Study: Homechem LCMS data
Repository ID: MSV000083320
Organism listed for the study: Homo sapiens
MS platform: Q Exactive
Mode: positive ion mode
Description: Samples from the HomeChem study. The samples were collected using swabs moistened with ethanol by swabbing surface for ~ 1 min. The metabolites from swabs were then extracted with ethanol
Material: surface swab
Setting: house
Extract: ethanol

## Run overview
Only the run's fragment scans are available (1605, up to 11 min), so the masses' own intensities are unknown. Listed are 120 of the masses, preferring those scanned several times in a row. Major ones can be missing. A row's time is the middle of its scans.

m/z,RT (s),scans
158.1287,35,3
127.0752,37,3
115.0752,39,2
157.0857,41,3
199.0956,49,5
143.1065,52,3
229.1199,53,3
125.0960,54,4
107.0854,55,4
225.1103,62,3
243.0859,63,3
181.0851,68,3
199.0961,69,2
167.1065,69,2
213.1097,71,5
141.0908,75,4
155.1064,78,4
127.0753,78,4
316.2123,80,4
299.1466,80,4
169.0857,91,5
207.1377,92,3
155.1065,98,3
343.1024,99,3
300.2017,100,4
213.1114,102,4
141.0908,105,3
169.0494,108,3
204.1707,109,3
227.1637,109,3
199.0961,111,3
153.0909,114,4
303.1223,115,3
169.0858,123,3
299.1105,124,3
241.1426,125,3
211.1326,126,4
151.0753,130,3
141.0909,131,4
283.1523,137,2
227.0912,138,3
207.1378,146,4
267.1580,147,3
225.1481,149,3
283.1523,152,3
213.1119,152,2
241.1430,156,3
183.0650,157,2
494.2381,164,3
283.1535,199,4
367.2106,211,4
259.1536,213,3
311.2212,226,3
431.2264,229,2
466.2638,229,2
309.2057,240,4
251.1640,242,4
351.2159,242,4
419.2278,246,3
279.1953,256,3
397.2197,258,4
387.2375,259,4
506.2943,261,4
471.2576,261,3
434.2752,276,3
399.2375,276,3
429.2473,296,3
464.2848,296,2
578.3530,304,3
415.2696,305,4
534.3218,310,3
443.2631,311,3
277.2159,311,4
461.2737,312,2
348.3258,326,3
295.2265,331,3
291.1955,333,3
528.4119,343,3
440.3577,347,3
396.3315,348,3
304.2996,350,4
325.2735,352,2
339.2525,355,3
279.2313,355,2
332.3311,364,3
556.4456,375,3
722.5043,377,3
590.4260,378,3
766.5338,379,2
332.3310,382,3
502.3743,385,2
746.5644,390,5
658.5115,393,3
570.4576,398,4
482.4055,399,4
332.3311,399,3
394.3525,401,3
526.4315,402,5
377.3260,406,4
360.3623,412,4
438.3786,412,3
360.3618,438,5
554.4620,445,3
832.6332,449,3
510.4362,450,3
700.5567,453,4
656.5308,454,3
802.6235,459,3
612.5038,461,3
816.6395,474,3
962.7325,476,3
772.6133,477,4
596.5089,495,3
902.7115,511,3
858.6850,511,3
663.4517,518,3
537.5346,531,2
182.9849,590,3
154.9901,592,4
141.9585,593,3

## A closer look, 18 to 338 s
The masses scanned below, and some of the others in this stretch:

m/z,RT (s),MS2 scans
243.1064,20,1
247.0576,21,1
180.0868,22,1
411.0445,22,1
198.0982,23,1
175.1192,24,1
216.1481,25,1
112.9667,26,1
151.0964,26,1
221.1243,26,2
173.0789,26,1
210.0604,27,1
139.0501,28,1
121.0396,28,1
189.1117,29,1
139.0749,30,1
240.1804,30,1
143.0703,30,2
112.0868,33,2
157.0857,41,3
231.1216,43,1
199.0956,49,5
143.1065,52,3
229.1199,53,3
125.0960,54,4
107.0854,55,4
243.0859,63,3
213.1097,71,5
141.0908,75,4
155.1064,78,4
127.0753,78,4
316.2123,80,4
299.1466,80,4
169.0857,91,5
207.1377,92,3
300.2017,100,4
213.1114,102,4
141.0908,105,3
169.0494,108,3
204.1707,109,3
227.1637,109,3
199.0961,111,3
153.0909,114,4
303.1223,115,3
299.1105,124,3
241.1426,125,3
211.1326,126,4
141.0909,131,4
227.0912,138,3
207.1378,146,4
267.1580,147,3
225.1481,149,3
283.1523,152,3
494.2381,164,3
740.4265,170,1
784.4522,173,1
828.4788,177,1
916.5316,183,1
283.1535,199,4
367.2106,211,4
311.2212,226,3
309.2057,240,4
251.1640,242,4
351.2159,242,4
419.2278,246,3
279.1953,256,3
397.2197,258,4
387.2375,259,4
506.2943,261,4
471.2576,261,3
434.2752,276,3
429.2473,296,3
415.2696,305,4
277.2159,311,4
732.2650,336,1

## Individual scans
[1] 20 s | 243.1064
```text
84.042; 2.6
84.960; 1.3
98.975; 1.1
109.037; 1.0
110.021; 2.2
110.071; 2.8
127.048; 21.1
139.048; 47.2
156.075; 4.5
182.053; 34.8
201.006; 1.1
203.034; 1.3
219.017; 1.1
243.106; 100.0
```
Tentative composition C7H16N4NaO4+. (p = 0.54).
Peaks:
  84.042: C2H7NNaO+
  110.021: C3H5NNaO2+
  110.071: C5H8N3+
  127.048: C3H8N2NaO2+
  139.048: C4H8N2NaO2+
  156.075: C4H11N3NaO2+
  182.053: C5H9N3NaO3+
  243.106: C7H16N4NaO4+ precursor

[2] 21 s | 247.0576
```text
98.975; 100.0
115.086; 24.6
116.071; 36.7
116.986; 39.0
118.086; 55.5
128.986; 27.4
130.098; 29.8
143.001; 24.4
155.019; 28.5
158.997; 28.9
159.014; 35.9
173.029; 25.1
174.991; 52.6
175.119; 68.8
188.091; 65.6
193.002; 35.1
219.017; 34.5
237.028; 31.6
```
By mass alone: 118.086 C5H12NO2+, 116.071 C5H10NO2+, 115.086 C5H11N2O+. No confident formula. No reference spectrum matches.

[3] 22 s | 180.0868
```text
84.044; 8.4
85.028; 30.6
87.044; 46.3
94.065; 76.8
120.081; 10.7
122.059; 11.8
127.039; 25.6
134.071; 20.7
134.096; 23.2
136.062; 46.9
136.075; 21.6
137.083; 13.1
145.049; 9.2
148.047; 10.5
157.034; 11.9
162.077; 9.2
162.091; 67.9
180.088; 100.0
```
Ion formula C6H14NO5+; adduct and structure open. A better scan would help confirm this.

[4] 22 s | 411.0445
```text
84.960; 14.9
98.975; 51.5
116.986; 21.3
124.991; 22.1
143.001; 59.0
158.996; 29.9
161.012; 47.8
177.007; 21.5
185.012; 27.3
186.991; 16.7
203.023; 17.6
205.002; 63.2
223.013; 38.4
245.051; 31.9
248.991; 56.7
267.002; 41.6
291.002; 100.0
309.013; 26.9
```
Losses from the precursor: C6H10O5 to 248.991. Candidate ion formulas, none certain: C11H15N4O11S+, score 0.31. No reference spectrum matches.

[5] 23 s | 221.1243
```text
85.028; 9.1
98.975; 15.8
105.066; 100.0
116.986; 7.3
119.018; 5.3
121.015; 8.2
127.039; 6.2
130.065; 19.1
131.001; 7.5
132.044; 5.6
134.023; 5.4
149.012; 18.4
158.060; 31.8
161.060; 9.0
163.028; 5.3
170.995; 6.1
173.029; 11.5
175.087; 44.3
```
By mass alone: 105.066 C3H9N2O2+, 85.028 C4H5O2+. No confident formula. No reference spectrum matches.

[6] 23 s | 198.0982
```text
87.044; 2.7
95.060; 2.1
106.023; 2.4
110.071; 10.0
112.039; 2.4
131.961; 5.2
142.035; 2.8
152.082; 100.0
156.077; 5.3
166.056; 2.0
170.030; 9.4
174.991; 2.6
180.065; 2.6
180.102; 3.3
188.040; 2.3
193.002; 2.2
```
Tentative composition C7H12N5O2+. This ion alone may not settle the call.

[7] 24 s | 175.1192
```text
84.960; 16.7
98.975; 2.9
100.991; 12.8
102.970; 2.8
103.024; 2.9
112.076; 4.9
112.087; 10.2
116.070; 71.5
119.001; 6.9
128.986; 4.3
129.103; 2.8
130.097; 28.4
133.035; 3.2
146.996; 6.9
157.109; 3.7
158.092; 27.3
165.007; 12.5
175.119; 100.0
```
Tentatively Arginine, NC(N)=NCCCC(N)C(=O)O or a related isomer (C6H14N4O2, [M+H]+). (p = 0.56).
Candidates for C6H14N4O2 [M+H]+, with the chance of each:
  48% Arginine, NC(N)=NCCCC(N)C(=O)O
  52% none of these
Peaks:
  112.087: C5H10N3+
  116.070: C5H10NO2+
  130.097: C5H12N3O+
  157.109: C6H13N4O+
  158.092: C6H12N3O2+
  175.119: C6H15N4O2+ precursor

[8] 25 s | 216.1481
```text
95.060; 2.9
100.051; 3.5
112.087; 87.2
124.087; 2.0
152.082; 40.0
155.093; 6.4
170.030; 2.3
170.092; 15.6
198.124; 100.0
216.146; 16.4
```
By mass alone: 112.087 C5H10N3+. No confident formula. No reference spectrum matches.

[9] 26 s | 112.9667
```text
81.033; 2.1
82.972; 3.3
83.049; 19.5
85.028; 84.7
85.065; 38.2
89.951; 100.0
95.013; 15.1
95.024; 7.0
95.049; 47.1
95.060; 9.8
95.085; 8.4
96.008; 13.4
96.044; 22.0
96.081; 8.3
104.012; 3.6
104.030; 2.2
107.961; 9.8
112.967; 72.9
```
No confident formula. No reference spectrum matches.

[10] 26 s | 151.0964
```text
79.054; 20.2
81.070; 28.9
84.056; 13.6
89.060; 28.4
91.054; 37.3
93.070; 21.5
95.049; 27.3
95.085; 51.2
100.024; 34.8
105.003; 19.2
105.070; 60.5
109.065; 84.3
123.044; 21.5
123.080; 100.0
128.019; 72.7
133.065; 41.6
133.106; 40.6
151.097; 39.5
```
Tentative composition C6H15O4+. Some main peaks are unassigned, so the spectrum may be mixed.

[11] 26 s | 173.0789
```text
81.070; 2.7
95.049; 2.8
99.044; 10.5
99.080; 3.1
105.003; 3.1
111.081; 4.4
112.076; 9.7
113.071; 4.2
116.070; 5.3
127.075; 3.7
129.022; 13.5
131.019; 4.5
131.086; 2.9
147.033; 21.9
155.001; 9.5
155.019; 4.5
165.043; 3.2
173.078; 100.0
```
Tentative composition C6H14NaO4+. This ion alone may not settle the call.

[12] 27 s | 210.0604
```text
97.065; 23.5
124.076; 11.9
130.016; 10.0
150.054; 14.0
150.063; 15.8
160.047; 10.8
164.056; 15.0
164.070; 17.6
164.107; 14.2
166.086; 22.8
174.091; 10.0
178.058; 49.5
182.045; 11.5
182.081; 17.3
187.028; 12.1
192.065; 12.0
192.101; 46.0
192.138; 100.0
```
Tentative composition C6H12NO7+. This ion alone may not settle the call.

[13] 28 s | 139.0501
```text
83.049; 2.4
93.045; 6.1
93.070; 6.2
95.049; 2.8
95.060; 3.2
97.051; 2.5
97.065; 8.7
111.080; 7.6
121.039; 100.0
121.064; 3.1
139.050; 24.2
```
Tentatively Urocanic acid, O=C(O)C=Cc1cnc[nH]1 (C6H6N2O2, [M+H]+). (p = 0.65).
Candidates for C6H6N2O2 [M+H]+, with the chance of each:
  65% Urocanic acid, O=C(O)C=Cc1cnc[nH]1
  35% none of these
Peaks:
  93.045: C5H5N2+
  121.039: C6H5N2O+
  139.050: C6H7N2O2+ precursor

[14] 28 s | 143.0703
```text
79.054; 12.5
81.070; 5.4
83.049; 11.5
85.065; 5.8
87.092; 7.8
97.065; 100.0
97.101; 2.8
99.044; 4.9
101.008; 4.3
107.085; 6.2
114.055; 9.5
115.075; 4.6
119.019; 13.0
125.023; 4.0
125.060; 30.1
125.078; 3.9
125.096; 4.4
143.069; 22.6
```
C7H11O3+; most likely C7H10O3 as [M+H]+. No structure assigned. (p = 0.70).
Peaks:
  79.054: C6H7+
  81.070: C6H9+
  83.049: C5H7O+
  85.065: C5H9O+
  97.065: C6H9O+
  99.044: C5H7O2+
  115.075: C6H11O2+
  125.060: C7H9O2+
  143.069: C7H11O3+ precursor

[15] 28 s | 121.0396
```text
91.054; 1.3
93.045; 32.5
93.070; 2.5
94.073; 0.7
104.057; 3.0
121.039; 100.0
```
Appears at about the same time as scan 13, and the two masses fit one molecule, C6H6N2O2, as [M+H]+ there and [M+H-H2O]+ here. That would make the ion C6H5N2O+.
Peaks:
  93.045: C5H5N2+
  121.039: C6H5N2O+ precursor

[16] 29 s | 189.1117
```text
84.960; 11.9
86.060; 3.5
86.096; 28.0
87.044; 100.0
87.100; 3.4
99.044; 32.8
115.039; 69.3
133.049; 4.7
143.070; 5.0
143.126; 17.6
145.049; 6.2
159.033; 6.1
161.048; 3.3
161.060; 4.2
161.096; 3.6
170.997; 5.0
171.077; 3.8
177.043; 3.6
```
By mass alone: 115.039 C5H7O3+, 99.044 C5H7O2+, 87.044 C4H7O2+, 86.096 C5H12N+. Possible markers: 86.096 (leucine or isoleucine immonium). No confident formula. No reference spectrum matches.

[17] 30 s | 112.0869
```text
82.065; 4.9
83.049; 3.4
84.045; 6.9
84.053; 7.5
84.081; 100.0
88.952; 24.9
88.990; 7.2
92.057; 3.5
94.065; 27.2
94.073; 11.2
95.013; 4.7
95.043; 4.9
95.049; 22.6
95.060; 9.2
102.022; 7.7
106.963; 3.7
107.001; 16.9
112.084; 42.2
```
C5H10N3+; most likely C5H9N3 as [M+H]+. No structure assigned.

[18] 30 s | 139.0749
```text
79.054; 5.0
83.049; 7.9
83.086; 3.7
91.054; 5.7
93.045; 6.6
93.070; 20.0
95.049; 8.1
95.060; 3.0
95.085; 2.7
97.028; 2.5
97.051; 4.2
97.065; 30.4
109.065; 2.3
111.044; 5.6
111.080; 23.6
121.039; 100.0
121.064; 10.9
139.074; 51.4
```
Ion formula C8H11O2+; adduct and structure open.

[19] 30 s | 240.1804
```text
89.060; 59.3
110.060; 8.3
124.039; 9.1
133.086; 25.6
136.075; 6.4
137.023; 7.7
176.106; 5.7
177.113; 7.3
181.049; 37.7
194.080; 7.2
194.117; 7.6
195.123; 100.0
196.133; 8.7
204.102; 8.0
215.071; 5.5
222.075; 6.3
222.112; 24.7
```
Tentatively 3,6,9,12-Tetraoxatetradecan-1-ol, CCOCCOCCOCCOCCO (C10H22O5, [M+NH4]+). (p = 0.60). Class: Organooxygen compounds.
Candidates for C10H22O5 [M+NH4]+, with the chance of each:
  60% 3,6,9,12-Tetraoxatetradecan-1-ol, CCOCCOCCOCCOCCO
  40% none of these
Peaks:
  89.060: C4H9O2+
  177.113: C8H17O4+
  195.123: C8H19O5+

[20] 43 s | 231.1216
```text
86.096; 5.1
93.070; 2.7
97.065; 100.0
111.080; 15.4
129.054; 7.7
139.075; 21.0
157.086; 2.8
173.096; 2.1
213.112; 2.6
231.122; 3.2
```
Candidate ion formulas, none certain: C11H19O5+, score 0.84. If right, neutral C11H18O5, [M+H]+. If C11H19O5+: assigned ions: 139.075 C8H11O2+, 129.054 C6H9O3+, 111.080 C7H11O+, 97.065 C6H9O+. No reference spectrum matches.

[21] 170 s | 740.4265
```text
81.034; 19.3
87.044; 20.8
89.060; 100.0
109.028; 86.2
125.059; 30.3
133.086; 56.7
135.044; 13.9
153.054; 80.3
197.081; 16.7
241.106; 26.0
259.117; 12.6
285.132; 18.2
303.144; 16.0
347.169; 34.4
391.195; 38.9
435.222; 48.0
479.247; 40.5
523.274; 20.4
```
By mass alone: 153.054 C8H9O3+, 133.086 C6H13O3+, 109.028 C6H5O2+, 89.060 C4H9O2+, 87.044 C4H7O2+, 81.034 C5H5O+. Possible markers: 133.086 (polyethylene glycol unit), 89.060 (polyethylene glycol unit). No confident formula. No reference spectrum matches.

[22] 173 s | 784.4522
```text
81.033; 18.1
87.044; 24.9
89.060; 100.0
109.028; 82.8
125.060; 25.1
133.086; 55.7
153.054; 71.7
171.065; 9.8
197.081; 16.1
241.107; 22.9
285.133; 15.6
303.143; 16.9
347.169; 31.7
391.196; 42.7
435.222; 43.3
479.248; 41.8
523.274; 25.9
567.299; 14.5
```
By mass alone: 153.054 C8H9O3+, 133.086 C6H13O3+, 125.060 C7H9O2+, 109.028 C6H5O2+, 89.060 C4H9O2+, 87.044 C4H7O2+, 81.033 C5H5O+. Possible markers: 133.086 (polyethylene glycol unit), 89.060 (polyethylene glycol unit). No confident formula. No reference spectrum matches.

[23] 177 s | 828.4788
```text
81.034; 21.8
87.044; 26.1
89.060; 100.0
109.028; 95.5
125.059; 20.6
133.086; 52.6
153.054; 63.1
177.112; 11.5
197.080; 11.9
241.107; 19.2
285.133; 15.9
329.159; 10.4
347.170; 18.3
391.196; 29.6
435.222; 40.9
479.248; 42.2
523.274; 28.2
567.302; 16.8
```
By mass alone: 153.054 C8H9O3+, 133.086 C6H13O3+, 125.059 C7H9O2+, 109.028 C6H5O2+, 89.060 C4H9O2+, 87.044 C4H7O2+, 81.034 C5H5O+. Possible markers: 133.086 (polyethylene glycol unit), 89.060 (polyethylene glycol unit). No confident formula. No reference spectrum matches.

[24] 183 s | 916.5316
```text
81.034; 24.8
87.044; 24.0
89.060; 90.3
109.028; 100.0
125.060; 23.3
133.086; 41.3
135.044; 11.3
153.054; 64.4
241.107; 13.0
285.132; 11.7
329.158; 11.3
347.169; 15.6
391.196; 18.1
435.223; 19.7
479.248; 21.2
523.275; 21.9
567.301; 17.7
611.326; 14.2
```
By mass alone: 153.054 C8H9O3+, 133.086 C6H13O3+, 125.060 C7H9O2+, 109.028 C6H5O2+, 89.060 C4H9O2+, 87.044 C4H7O2+, 81.034 C5H5O+. Possible markers: 133.086 (polyethylene glycol unit), 89.060 (polyethylene glycol unit). No confident formula. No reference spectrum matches.

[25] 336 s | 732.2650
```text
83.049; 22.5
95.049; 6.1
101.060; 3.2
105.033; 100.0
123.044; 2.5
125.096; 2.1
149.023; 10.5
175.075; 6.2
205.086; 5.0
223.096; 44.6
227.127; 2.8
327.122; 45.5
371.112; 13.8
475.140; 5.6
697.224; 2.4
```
Tentative composition C39H42NO13+. (p = 0.60).
Peaks:
  83.049: C5H7O+
  95.049: C6H7O+
  105.033: C7H5O+
  149.023: C8H5O3+
  175.075: C11H11O2+
  205.086: C12H13O3+
  223.096: C12H15O4+
  327.122: C19H19O5+
  371.112: C20H19O7+

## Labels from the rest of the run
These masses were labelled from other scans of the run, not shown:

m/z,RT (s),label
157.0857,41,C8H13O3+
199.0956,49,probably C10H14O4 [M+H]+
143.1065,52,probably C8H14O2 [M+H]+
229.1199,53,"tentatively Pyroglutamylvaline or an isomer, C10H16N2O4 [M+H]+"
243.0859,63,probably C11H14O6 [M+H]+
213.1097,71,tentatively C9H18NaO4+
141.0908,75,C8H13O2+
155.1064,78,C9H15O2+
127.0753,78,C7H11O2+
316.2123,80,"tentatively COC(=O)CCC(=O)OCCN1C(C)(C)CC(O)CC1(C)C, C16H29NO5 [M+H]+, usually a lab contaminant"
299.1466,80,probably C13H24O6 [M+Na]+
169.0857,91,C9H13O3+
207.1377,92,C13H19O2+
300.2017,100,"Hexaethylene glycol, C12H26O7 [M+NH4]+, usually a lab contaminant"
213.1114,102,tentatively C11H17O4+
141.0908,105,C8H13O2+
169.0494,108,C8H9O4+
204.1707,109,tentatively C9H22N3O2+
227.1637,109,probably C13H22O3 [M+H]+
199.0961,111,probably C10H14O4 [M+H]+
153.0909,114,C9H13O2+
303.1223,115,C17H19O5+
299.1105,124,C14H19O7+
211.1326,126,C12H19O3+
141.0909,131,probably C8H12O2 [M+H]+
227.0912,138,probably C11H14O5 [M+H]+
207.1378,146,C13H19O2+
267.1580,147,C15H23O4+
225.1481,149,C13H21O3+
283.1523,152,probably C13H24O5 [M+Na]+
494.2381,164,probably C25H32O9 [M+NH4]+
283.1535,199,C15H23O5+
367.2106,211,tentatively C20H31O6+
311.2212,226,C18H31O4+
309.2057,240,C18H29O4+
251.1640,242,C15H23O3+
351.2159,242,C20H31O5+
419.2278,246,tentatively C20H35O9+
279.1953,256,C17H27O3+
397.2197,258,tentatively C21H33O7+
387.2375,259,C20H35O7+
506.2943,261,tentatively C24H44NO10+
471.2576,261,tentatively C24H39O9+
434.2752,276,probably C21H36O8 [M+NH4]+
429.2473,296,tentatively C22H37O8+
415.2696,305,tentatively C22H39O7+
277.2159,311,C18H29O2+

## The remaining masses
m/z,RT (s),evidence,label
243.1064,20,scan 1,tentatively C7H16N4NaO4+
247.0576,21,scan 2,not assigned
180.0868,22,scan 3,probably C6H14NO5+
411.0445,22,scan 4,not assigned
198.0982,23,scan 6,tentatively C7H12N5O2+
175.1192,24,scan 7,"tentatively Arginine or an isomer, C6H14N4O2 [M+H]+"
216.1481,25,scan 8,not assigned
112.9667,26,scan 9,not assigned
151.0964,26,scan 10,tentatively C6H15O4+ (the spectrum may be mixed)
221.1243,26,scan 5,not assigned
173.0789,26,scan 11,tentatively C6H14NaO4+
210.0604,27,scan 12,tentatively C6H12NO7+
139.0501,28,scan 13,"tentatively Urocanic acid, C6H6N2O2 [M+H]+"
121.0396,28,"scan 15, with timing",probably [M+H-H2O]+ of the molecule that gives 139.0501 (tentatively Urocanic acid)
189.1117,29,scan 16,not assigned
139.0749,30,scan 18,probably C8H11O2+
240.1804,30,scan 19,"tentatively 3,6,9,12-Tetraoxatetradecan-1-ol, C10H22O5 [M+NH4]+, usually a lab contaminant"
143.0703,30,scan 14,probably C7H10O3 [M+H]+
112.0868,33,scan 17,probably C5H9N3 [M+H]+
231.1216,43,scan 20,not assigned
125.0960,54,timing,probably [M+H-H2O]+ of the molecule that gives 143.1065 (C8H14O2)
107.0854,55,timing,probably [M+H-2H2O]+ of the molecule that gives 143.1065 (C8H14O2)
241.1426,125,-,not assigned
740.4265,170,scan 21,not assigned
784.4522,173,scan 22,not assigned
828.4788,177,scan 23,not assigned
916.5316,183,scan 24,not assigned
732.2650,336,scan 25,tentatively C39H42NO13+

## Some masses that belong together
- At 28 s, 2 masses probably come from one molecule, tentatively Urocanic acid (C6H6N2O2): 139.0501 [M+H]+ and 121.0396 [M+H-H2O]+.
- At 52 s, 3 masses probably come from one molecule, C8H14O2: 143.1065 [M+H]+, 125.0960 [M+H-H2O]+ and 107.0854 [M+H-2H2O]+.